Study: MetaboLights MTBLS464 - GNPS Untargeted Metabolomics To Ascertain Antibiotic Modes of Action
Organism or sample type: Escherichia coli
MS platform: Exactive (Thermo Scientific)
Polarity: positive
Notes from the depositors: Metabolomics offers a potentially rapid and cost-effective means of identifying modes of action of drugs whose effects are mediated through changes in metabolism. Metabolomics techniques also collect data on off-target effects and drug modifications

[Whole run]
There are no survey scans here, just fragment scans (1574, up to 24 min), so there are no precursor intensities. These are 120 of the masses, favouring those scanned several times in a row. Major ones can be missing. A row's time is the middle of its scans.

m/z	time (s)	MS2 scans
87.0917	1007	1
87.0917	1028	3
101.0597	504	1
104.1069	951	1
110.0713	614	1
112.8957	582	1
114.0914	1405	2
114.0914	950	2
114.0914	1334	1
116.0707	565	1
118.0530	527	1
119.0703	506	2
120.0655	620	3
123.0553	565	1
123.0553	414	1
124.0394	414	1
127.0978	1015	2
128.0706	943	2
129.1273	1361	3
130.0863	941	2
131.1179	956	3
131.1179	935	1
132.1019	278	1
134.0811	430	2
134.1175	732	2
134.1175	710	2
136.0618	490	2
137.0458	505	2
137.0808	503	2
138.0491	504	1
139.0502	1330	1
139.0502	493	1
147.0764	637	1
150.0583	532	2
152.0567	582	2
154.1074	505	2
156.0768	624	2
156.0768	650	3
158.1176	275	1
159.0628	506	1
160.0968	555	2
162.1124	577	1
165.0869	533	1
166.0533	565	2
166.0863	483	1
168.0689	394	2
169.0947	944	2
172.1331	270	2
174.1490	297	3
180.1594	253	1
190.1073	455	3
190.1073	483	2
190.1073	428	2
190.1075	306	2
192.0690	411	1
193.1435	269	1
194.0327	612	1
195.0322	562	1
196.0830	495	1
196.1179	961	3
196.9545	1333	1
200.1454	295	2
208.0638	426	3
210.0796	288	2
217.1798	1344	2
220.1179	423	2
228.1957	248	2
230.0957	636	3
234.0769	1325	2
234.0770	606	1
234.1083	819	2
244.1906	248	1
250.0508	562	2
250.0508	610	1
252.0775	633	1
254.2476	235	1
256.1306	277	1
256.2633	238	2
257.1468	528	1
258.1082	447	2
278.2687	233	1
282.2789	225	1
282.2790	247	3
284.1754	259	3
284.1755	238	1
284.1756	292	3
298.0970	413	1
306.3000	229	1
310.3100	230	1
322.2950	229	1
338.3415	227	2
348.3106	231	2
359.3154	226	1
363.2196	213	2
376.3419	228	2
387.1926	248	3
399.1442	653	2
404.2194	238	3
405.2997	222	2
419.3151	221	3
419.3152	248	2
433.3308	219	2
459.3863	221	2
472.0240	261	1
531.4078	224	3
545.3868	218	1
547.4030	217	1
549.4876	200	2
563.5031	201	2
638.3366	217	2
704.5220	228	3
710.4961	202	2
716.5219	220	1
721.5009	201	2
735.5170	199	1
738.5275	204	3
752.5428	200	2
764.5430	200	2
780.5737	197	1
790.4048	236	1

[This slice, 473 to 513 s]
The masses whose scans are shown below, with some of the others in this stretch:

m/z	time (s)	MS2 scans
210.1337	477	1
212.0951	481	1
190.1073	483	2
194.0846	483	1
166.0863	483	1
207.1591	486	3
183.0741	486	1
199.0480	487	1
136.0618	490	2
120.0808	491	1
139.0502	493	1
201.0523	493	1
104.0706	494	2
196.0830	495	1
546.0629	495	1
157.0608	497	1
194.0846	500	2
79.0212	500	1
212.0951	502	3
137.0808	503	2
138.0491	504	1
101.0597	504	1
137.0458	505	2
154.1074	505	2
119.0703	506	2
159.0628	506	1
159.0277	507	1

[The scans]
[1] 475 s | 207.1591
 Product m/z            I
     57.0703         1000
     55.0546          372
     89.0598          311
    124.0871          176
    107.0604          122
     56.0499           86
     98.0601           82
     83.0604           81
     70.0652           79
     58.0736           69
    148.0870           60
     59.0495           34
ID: Likely formula C10H22O4 ([M+H]+, ion C10H23O4+). Likely class: Organooxygen compounds. This scan alone may not settle the call.
Chance of each structure for C10H22O4 [M+H]+:
0.44 Triethylene glycol monobutyl ether, CCCCOCCOCCOCCO
0.56 something else
Peak assignments:
89.0598 = C4H9O2+ loss of C6H14O2
57.0703 = C4H9+ loss of C6H14O4
55.0546 = C4H7+

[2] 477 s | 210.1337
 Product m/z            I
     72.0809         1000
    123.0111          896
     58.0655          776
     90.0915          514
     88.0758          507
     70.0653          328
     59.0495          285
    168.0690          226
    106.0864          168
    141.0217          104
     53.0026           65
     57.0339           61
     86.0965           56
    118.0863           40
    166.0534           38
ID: Best ion formula, uncertain: C8H20NO5+.
Chance of each structure for C8H19NO5 [M+H]+:
0.15 bis-tris, OCCN(CCO)C(CO)(CO)CO
0.08 6-(ethylamino)hexane-1,2,3,4,5-pentol, CCNCC(O)C(O)C(O)C(O)CO
0.77 something else
Peak assignments:
118.0863 = C5H12NO2+ loss of C3H8O3
106.0864 = C4H12NO2+ loss of C4H8O3
90.0915 = C4H12NO+ loss of C4H8O4
88.0758 = C4H10NO+ loss of C4H10O4
86.0965 = C5H12N+ loss of C3H8O5
72.0809 = C4H10N+ loss of C4H10O5
70.0653 = C4H8N+
59.0495 = C3H7O+ loss of C5H13NO4
58.0655 = C3H8N+ loss of C5H12O5
57.0339 = C3H5O+
53.0026 = C3HO+

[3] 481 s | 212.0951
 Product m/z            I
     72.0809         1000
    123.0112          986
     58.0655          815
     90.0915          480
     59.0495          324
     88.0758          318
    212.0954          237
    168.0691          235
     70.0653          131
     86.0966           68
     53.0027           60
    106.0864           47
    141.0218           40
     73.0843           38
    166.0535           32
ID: Ion formula C7H18NO4S+; adduct and structure open. Likely class: Organic sulfonic acids and derivatives.
Peak assignments:
212.0954 = C7H18NO4S+ precursor
168.0691 = C5H14NO3S+ loss of C2H4O
141.0218 = C3H9O4S+ loss of C4H9N
123.0112 = C3H7O3S+ loss of C4H11NO
106.0864 = C4H12NO2+ loss of C3H6O2S
90.0915 = C4H12NO+ loss of C3H6O3S
88.0758 = C4H10NO+ loss of C3H8O3S
86.0966 = C5H12N+ loss of C2H6O4S
72.0809 = C4H10N+ loss of C3H8O4S
70.0653 = C4H8N+
59.0495 = C3H7O+ loss of C4H11NO3S
58.0655 = C3H8N+ loss of C4H10O4S
53.0027 = C3HO+

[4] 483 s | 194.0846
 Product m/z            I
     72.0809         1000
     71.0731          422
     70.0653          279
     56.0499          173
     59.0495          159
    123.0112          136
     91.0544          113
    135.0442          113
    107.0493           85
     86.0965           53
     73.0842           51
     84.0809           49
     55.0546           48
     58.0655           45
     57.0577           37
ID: Best ion formula, uncertain: C7H16NO3S+.
Peak assignments:
123.0112 = C3H7O3S+ loss of C4H9N
107.0493 = C7H7O+
91.0544 = C7H7+
86.0965 = C5H12N+ loss of C2H4O3S
84.0809 = C5H10N+ loss of C2H6O3S
72.0809 = C4H10N+ loss of C3H6O3S
70.0653 = C4H8N+ loss of C3H8O3S
59.0495 = C3H7O+ loss of C4H9NO2S
58.0655 = C3H8N+ loss of C4H8O3S
56.0499 = C3H6N+ loss of C4H10O3S
55.0546 = C4H7+ loss of C3H9NO3S

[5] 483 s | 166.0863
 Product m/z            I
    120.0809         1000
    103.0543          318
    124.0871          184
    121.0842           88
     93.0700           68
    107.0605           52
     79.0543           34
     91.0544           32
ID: Putatively Phenylalanine (C9H11NO2, [M+H]+): NC(Cc1ccccc1)C(=O)O. Compound class: Organic acids and derivatives / Carboxylic acids and derivatives.
Peak assignments:
120.0809 = C8H10N+ phenylalanine immonium
103.0543 = C8H7+ loss of CH5NO2
93.0700 = C7H9+ loss of C2H3NO2
91.0544 = C7H7+ benzyl/tropylium
79.0543 = C6H7+ loss of C3H5NO2

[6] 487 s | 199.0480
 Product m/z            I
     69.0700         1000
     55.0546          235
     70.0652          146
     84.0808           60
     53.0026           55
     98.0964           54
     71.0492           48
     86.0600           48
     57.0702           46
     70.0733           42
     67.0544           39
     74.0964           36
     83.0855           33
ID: [M+K]+ of C6H12N2O3; a weak lead is alanyl-L-alanine, CC(N)C(=O)NC(C)C(=O)O or something close to it. This ion alone may not settle the call.
Peak assignments:
86.0600 = C4H8NO+ loss of C2H4KNO2
84.0808 = C5H10N+ loss of CH2KNO3
71.0492 = C4H7O+ loss of C2H5KN2O2
70.0652 = C4H8N+ loss of C2H4KNO3
69.0700 = C5H9+ loss of CH3KN2O3
57.0702 = C4H9+ loss of C2H3KN2O3
55.0546 = C4H7+ loss of C2H5KN2O3
53.0026 = C3HO+

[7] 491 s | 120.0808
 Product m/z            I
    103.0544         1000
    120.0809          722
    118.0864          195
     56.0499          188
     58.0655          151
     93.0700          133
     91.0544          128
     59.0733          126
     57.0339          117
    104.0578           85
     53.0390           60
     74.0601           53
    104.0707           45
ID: Ion formula C8H10N+; adduct and structure open.
Peak assignments:
120.0809 = C8H10N+ precursor
103.0544 = C8H7+ loss of NH3
93.0700 = C7H9+ loss of HCN
91.0544 = C7H7+ loss of CH3N
56.0499 = C3H6N+ loss of C5H4
53.0390 = C4H5+ loss of C4H5N

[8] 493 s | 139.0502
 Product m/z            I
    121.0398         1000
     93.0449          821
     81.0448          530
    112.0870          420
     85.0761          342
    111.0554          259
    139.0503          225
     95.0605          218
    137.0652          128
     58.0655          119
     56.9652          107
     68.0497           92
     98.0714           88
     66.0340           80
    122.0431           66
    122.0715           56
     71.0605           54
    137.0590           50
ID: Likely formula C6H6N2O2 ([M+H]+, ion C6H7N2O2+).
Chance of each structure for C6H6N2O2 [M+H]+:
0.08 Urocanic acid, O=C(O)C=Cc1cnc[nH]1
0.05 2-aminonicotinic acid, Nc1ncccc1C(=O)O
0.87 something else
Peak assignments:
139.0503 = C6H7N2O2+ precursor
121.0398 = C6H5N2O+ loss of H2O
111.0554 = C5H7N2O+ loss of CO
95.0605 = C5H7N2+ loss of CO2
93.0449 = C5H5N2+ loss of CH2O2
81.0448 = C4H5N2+ loss of C2H2O2
68.0497 = C4H6N+ loss of C2HNO2
66.0340 = C4H4N+ loss of C2H3NO2

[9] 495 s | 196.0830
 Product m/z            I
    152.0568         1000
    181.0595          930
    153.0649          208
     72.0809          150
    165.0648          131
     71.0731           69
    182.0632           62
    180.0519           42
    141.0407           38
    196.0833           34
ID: Best ion formula, uncertain: C7H10N5O2+. This spectrum alone may not be enough to confirm it.
Peak assignments:
196.0833 = C7H10N5O2+ precursor
181.0595 = C6H7N5O2+•
180.0519 = C6H6N5O2+ loss of CH4
165.0648 = C6H7N5O+•
153.0649 = C5H7N5O+•
152.0568 = C5H6N5O+ loss of C2H4O
72.0809 = C4H10N+ loss of C3N4O2

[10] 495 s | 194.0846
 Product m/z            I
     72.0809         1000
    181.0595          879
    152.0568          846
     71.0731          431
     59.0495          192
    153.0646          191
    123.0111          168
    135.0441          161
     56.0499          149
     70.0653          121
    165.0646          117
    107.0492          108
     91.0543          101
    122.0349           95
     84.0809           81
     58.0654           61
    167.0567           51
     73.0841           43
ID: Best ion formula, uncertain: C7H16NO3S+.
Peak assignments:
123.0111 = C3H7O3S+ loss of C4H9N
107.0492 = C7H7O+
91.0543 = C7H7+
84.0809 = C5H10N+ loss of C2H6O3S
72.0809 = C4H10N+ loss of C3H6O3S
70.0653 = C4H8N+ loss of C3H8O3S
59.0495 = C3H7O+ loss of C4H9NO2S
58.0654 = C3H8N+ loss of C4H8O3S
56.0499 = C3H6N+ loss of C4H10O3S

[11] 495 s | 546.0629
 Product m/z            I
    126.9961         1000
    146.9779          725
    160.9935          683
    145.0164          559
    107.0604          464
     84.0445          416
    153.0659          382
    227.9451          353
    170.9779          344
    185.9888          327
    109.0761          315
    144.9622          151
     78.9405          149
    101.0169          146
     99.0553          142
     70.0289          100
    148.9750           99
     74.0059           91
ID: Small ions: 153.0659 C7H9N2O2+, 109.0761 C6H9N2+, 107.0604 C6H7N2+, 99.0553 C4H7N2O+, 84.0445 C4H6NO+, 70.0289 C3H4NO+. Commonly read as 84.0445 (glutamate or glutamine fragment), though other structures fit.

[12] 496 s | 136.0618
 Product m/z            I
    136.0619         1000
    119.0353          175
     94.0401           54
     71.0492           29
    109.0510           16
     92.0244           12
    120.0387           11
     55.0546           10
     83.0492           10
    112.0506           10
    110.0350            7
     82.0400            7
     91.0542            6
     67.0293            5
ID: Ion formula C5H6N5+; adduct and structure open. Likely class: Imidazopyrimidines.
Peak assignments:
136.0619 = C5H6N5+ precursor
119.0353 = C5H3N4+ loss of NH3
109.0510 = C4H5N4+ loss of HCN
94.0401 = C4H4N3+ loss of CH2N2
92.0244 = C4H2N3+ loss of CH4N2

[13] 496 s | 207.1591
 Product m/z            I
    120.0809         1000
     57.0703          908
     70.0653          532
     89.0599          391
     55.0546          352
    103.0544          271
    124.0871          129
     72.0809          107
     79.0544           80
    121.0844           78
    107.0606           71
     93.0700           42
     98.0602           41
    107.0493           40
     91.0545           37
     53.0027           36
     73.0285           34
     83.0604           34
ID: Small ions: 124.0871 C6H10N3+, 120.0809 C8H10N+, 107.0606 C6H7N2+, 89.0599 C4H9O2+, 72.0809 C4H10N+, 70.0653 C4H8N+, 57.0703 C4H9+. Commonly read as 120.0809 (phenylalanine immonium), 89.0599 (polyethylene glycol unit), 70.0653 (proline immonium), though other structures fit.

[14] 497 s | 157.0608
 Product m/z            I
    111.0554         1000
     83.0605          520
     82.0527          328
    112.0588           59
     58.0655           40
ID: [M+H]+ of C6H8N2O3, probably O=C(O)C(O)Cc1c[nH]cn1. Likely class: Azoles.
Chance of each structure for C6H8N2O3 [M+H]+:
0.81 O=C(O)C(O)Cc1c[nH]cn1
0.19 something else
Peak assignments:
111.0554 = C5H7N2O+ loss of CH2O2
83.0605 = C4H7N2+ loss of C2H2O3

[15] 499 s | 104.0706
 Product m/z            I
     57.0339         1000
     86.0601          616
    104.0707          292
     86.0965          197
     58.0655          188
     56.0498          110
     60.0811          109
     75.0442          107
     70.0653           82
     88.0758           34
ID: [M+H]+ of C4H9NO2. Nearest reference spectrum 3-aminoisobutanoic acid, C(=O)(O)C(C)CN; the fit is partial, so an isomer is as likely. (Carboxylic acids and derivatives).
Peak assignments:
104.0707 = C4H10NO2+ precursor
86.0601 = C4H8NO+ loss of H2O
75.0442 = C3H7O2+ loss of CH3N
57.0339 = C3H5O+ loss of CH5NO

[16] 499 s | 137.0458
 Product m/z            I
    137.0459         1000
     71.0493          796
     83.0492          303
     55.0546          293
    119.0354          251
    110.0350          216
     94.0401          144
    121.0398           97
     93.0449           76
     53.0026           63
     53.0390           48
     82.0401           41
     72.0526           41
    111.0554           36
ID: Ion formula C5H5N4O+; adduct and structure open.

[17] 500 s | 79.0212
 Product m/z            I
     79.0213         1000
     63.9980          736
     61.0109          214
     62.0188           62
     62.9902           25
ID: [M+H]+ of C2H6OS; probably Dimethyl sulfoxide, C[S+](C)[O-] or a near isomer.
Chance of each structure for C2H6OS [M+H]+:
0.39 Dimethyl sulfoxide, C[S+](C)[O-]
0.61 something else
Peak assignments:
79.0213 = C2H7OS+ precursor
61.0109 = C2H5S+ loss of H2O

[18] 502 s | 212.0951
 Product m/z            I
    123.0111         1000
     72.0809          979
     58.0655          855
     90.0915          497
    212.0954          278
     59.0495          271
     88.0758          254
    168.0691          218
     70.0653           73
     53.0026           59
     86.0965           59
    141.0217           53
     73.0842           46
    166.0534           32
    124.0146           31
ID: Ion formula C7H18NO4S+; adduct and structure open. Likely class: Organic sulfonic acids and derivatives.
Peak assignments:
212.0954 = C7H18NO4S+ precursor
168.0691 = C5H14NO3S+ loss of C2H4O
141.0217 = C3H9O4S+ loss of C4H9N
123.0111 = C3H7O3S+ loss of C4H11NO
90.0915 = C4H12NO+ loss of C3H6O3S
88.0758 = C4H10NO+ loss of C3H8O3S
86.0965 = C5H12N+ loss of C2H6O4S
72.0809 = C4H10N+ loss of C3H8O4S
70.0653 = C4H8N+
59.0495 = C3H7O+ loss of C4H11NO3S
58.0655 = C3H8N+ loss of C4H10O4S
53.0026 = C3HO+

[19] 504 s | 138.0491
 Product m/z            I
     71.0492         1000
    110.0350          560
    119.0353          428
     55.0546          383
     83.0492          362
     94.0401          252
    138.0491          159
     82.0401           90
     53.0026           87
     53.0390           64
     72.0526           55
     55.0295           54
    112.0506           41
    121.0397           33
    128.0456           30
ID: Ion formula C5H5N4O+; adduct and structure open. What was isolated is the M+1 isotope of that ion.

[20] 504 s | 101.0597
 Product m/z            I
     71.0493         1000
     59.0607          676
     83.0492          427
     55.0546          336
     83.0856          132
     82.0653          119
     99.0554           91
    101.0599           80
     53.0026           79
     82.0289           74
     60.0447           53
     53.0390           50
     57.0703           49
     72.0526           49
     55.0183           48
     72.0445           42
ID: Likely formula C5H8O2 ([M+H]+, ion C5H9O2+).
Peak assignments:
101.0599 = C5H9O2+ precursor
83.0492 = C5H7O+ loss of H2O
71.0493 = C4H7O+ loss of CH2O
57.0703 = C4H9+ loss of CO2
55.0546 = C4H7+ loss of CH2O2
55.0183 = C3H3O+ loss of C2H6O
53.0390 = C4H5+ loss of CH4O2
53.0026 = C3HO+

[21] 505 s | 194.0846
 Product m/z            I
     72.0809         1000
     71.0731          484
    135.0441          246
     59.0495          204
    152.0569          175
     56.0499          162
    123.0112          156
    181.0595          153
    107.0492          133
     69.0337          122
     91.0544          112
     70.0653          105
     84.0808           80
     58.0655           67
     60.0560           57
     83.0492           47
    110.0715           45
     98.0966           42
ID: Best ion formula, uncertain: C7H16NO3S+.
Peak assignments:
123.0112 = C3H7O3S+ loss of C4H9N
107.0492 = C7H7O+
98.0966 = C6H12N+ loss of CH4O3S
91.0544 = C7H7+
84.0808 = C5H10N+ loss of C2H6O3S
83.0492 = C5H7O+
72.0809 = C4H10N+ loss of C3H6O3S
70.0653 = C4H8N+ loss of C3H8O3S
69.0337 = C4H5O+
59.0495 = C3H7O+ loss of C4H9NO2S
58.0655 = C3H8N+ loss of C4H8O3S
56.0499 = C3H6N+ loss of C4H10O3S

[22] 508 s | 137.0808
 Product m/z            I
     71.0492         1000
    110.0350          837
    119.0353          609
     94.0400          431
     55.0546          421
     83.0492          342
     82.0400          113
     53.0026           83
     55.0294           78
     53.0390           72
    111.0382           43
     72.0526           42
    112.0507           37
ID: Tentatively Pentaerythritol, OCC(CO)(CO)CO (C5H12O4, [M+H]+).

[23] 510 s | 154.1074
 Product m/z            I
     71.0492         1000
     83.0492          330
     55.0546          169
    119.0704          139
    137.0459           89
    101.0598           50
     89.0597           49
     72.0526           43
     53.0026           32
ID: Likely formula C5H12O4 ([M+NH4]+, ion C5H16NO4+).
Chance of each structure for C5H12O4 [M+NH4]+:
0.41 Pentaerythritol, OCC(CO)(CO)CO
0.13 2-Methylerythritol, CC(O)(CO)C(O)CO
0.05 2-(hydroxymethyl)-2-methylpropane-1,1,3-triol, CC(CO)(CO)C(O)O
0.05 pentane-1,3,3,5-tetrol, OCCC(O)(O)CCO
0.36 something else
Peak assignments:
119.0704 = C5H11O3+ loss of H2O + NH3
101.0598 = C5H9O2+ loss of 2 H2O + NH3
89.0597 = C4H9O2+
83.0492 = C5H7O+
71.0492 = C4H7O+
55.0546 = C4H7+

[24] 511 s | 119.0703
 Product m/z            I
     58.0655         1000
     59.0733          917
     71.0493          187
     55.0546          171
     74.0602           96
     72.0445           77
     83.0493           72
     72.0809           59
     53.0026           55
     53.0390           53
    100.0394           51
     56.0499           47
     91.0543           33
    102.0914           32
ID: Best ion formula, uncertain: C5H11O3+. May be an in-source fragment.

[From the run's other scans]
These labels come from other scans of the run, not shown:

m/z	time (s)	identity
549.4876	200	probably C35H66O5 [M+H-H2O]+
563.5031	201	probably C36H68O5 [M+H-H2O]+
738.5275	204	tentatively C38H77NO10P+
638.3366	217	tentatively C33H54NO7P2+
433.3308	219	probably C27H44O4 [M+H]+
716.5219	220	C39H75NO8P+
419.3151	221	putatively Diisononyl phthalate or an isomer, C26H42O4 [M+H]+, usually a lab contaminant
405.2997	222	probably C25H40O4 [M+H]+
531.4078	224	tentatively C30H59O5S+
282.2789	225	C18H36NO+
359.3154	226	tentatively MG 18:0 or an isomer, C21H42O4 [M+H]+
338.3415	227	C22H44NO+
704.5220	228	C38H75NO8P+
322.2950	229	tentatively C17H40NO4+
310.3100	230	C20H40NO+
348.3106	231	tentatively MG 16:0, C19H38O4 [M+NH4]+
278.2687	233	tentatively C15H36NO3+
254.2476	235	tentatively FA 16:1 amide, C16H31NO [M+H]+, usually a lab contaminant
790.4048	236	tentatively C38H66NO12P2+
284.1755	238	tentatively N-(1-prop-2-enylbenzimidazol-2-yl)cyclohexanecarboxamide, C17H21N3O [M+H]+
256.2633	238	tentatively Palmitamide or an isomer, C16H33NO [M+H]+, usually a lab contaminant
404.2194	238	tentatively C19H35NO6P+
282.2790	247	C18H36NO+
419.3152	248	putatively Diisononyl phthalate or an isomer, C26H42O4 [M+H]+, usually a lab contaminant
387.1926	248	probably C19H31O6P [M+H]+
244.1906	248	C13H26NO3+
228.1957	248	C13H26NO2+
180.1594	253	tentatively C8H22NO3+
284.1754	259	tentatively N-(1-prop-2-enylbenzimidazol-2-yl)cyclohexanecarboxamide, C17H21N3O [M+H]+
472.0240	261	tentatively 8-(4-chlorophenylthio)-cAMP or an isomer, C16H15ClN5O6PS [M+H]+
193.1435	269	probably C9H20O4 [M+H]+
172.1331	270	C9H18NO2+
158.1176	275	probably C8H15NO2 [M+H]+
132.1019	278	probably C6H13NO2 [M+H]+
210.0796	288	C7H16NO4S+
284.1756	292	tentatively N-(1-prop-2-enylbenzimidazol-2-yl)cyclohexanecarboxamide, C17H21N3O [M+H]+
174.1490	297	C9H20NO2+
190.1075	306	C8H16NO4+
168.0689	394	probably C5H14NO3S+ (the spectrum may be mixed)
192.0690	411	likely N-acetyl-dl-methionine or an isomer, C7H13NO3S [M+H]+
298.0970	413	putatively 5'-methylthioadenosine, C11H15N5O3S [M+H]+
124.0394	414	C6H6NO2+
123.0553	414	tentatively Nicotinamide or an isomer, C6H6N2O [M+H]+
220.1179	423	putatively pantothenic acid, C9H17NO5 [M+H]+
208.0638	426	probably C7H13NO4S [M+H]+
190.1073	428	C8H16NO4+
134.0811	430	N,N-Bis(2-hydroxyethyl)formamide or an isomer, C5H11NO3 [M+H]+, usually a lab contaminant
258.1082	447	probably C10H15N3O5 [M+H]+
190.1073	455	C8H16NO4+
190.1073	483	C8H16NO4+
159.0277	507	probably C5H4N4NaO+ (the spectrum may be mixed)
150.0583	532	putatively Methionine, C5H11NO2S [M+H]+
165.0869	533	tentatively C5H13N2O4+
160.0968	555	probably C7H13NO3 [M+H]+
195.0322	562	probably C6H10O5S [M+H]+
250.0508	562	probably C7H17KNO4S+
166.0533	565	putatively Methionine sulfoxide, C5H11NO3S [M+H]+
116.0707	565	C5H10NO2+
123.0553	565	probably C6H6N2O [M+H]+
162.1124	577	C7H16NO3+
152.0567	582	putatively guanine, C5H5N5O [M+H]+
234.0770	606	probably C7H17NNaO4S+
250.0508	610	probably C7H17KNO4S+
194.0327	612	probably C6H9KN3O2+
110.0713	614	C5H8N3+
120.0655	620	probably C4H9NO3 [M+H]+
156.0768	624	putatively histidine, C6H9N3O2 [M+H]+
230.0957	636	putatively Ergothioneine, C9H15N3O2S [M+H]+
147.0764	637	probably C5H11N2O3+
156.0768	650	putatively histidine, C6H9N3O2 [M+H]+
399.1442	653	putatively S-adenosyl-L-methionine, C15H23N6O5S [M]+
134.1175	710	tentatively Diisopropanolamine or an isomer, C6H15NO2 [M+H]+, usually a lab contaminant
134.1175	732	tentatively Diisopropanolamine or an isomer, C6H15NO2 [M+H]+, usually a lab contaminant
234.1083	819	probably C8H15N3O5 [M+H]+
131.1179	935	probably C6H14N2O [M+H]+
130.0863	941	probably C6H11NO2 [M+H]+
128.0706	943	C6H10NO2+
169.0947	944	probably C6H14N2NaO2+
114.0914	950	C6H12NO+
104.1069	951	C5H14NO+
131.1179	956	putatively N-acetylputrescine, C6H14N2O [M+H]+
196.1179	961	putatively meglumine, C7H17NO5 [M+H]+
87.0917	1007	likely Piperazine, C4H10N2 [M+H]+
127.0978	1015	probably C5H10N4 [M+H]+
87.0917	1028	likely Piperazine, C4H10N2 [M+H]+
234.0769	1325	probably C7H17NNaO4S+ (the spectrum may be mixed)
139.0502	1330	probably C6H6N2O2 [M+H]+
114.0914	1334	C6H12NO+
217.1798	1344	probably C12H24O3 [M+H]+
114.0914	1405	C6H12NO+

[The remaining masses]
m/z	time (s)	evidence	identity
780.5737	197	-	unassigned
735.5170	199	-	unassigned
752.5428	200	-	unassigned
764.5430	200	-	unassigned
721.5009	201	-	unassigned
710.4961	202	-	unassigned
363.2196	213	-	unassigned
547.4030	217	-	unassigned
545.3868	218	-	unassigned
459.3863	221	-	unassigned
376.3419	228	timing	probably [M+NH4]+ of the molecule that gives 359.3154 (tentatively MG 18:0 or an isomer)
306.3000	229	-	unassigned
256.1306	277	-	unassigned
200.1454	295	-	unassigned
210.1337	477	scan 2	tentatively C8H20NO5+
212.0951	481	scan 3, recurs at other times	C7H18NO4S+ (perhaps background, or a peak's tail)
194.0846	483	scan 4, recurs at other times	tentatively C7H16NO3S+ (perhaps background, or a peak's tail)
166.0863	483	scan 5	putatively Phenylalanine, C9H11NO2 [M+H]+
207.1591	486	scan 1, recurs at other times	probably C10H22O4 [M+H]+ (perhaps background, or a peak's tail)
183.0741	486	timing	probably [M+Na]+ of the molecule that gives 199.0480 (tentatively alanyl-L-alanine or an isomer)
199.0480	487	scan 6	tentatively alanyl-L-alanine or an isomer, C6H12N2O3 [M+K]+
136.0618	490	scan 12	C5H6N5+
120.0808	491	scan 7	C8H10N+
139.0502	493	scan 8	probably C6H6N2O2 [M+H]+
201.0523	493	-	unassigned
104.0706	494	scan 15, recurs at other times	tentatively 3-aminoisobutanoic acid or an isomer, C4H9NO2 [M+H]+ (perhaps background, or a peak's tail)
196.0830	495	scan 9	tentatively C7H10N5O2+
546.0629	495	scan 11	unassigned
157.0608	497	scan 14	likely O=C(O)C(O)Cc1c[nH]cn1, C6H8N2O3 [M+H]+
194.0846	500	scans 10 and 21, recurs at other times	tentatively C7H16NO3S+ (perhaps background, or a peak's tail)
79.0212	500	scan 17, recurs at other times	likely Dimethyl sulfoxide or an isomer, C2H6OS [M+H]+, usually a lab contaminant (perhaps background, or a peak's tail)
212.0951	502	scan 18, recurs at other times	C7H18NO4S+ (perhaps background, or a peak's tail)
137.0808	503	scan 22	tentatively Pentaerythritol, C5H12O4 [M+H]+
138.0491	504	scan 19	perhaps an isotope peak of C5H5N4O+
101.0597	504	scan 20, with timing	probably [M+H-2H2O]+ of the molecule that gives 154.1074 (C5H12O4)
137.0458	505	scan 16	probably C5H5N4O+
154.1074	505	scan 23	probably C5H12O4 [M+NH4]+
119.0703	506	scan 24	tentatively C5H11O3+
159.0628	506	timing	probably [M+Na]+ of the molecule that gives 137.0808 (tentatively Pentaerythritol)
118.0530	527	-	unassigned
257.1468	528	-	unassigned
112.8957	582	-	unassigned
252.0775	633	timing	probably [M+Na]+ of the molecule that gives 230.0957 (putatively Ergothioneine)
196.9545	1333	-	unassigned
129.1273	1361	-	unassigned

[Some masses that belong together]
- At 226 s, 2 masses probably come from one molecule, tentatively MG 18:0 or an isomer (C21H42O4): 359.3154 [M+H]+ and 376.3419 [M+NH4]+.
- At 487 s, 2 masses probably come from one molecule, tentatively alanyl-L-alanine or an isomer (C6H12N2O3): 199.0480 [M+K]+ and 183.0741 [M+Na]+.
- At 503 s, 2 masses probably come from one molecule, tentatively Pentaerythritol (C5H12O4): 137.0808 [M+H]+ and 159.0628 [M+Na]+.
- At 505 s, 2 masses probably come from one molecule, C5H12O4: 154.1074 [M+NH4]+ and 101.0597 [M+H-2H2O]+.
- At 636 s, 2 masses probably come from one molecule, putatively Ergothioneine (C9H15N3O2S): 230.0957 [M+H]+ and 252.0775 [M+Na]+.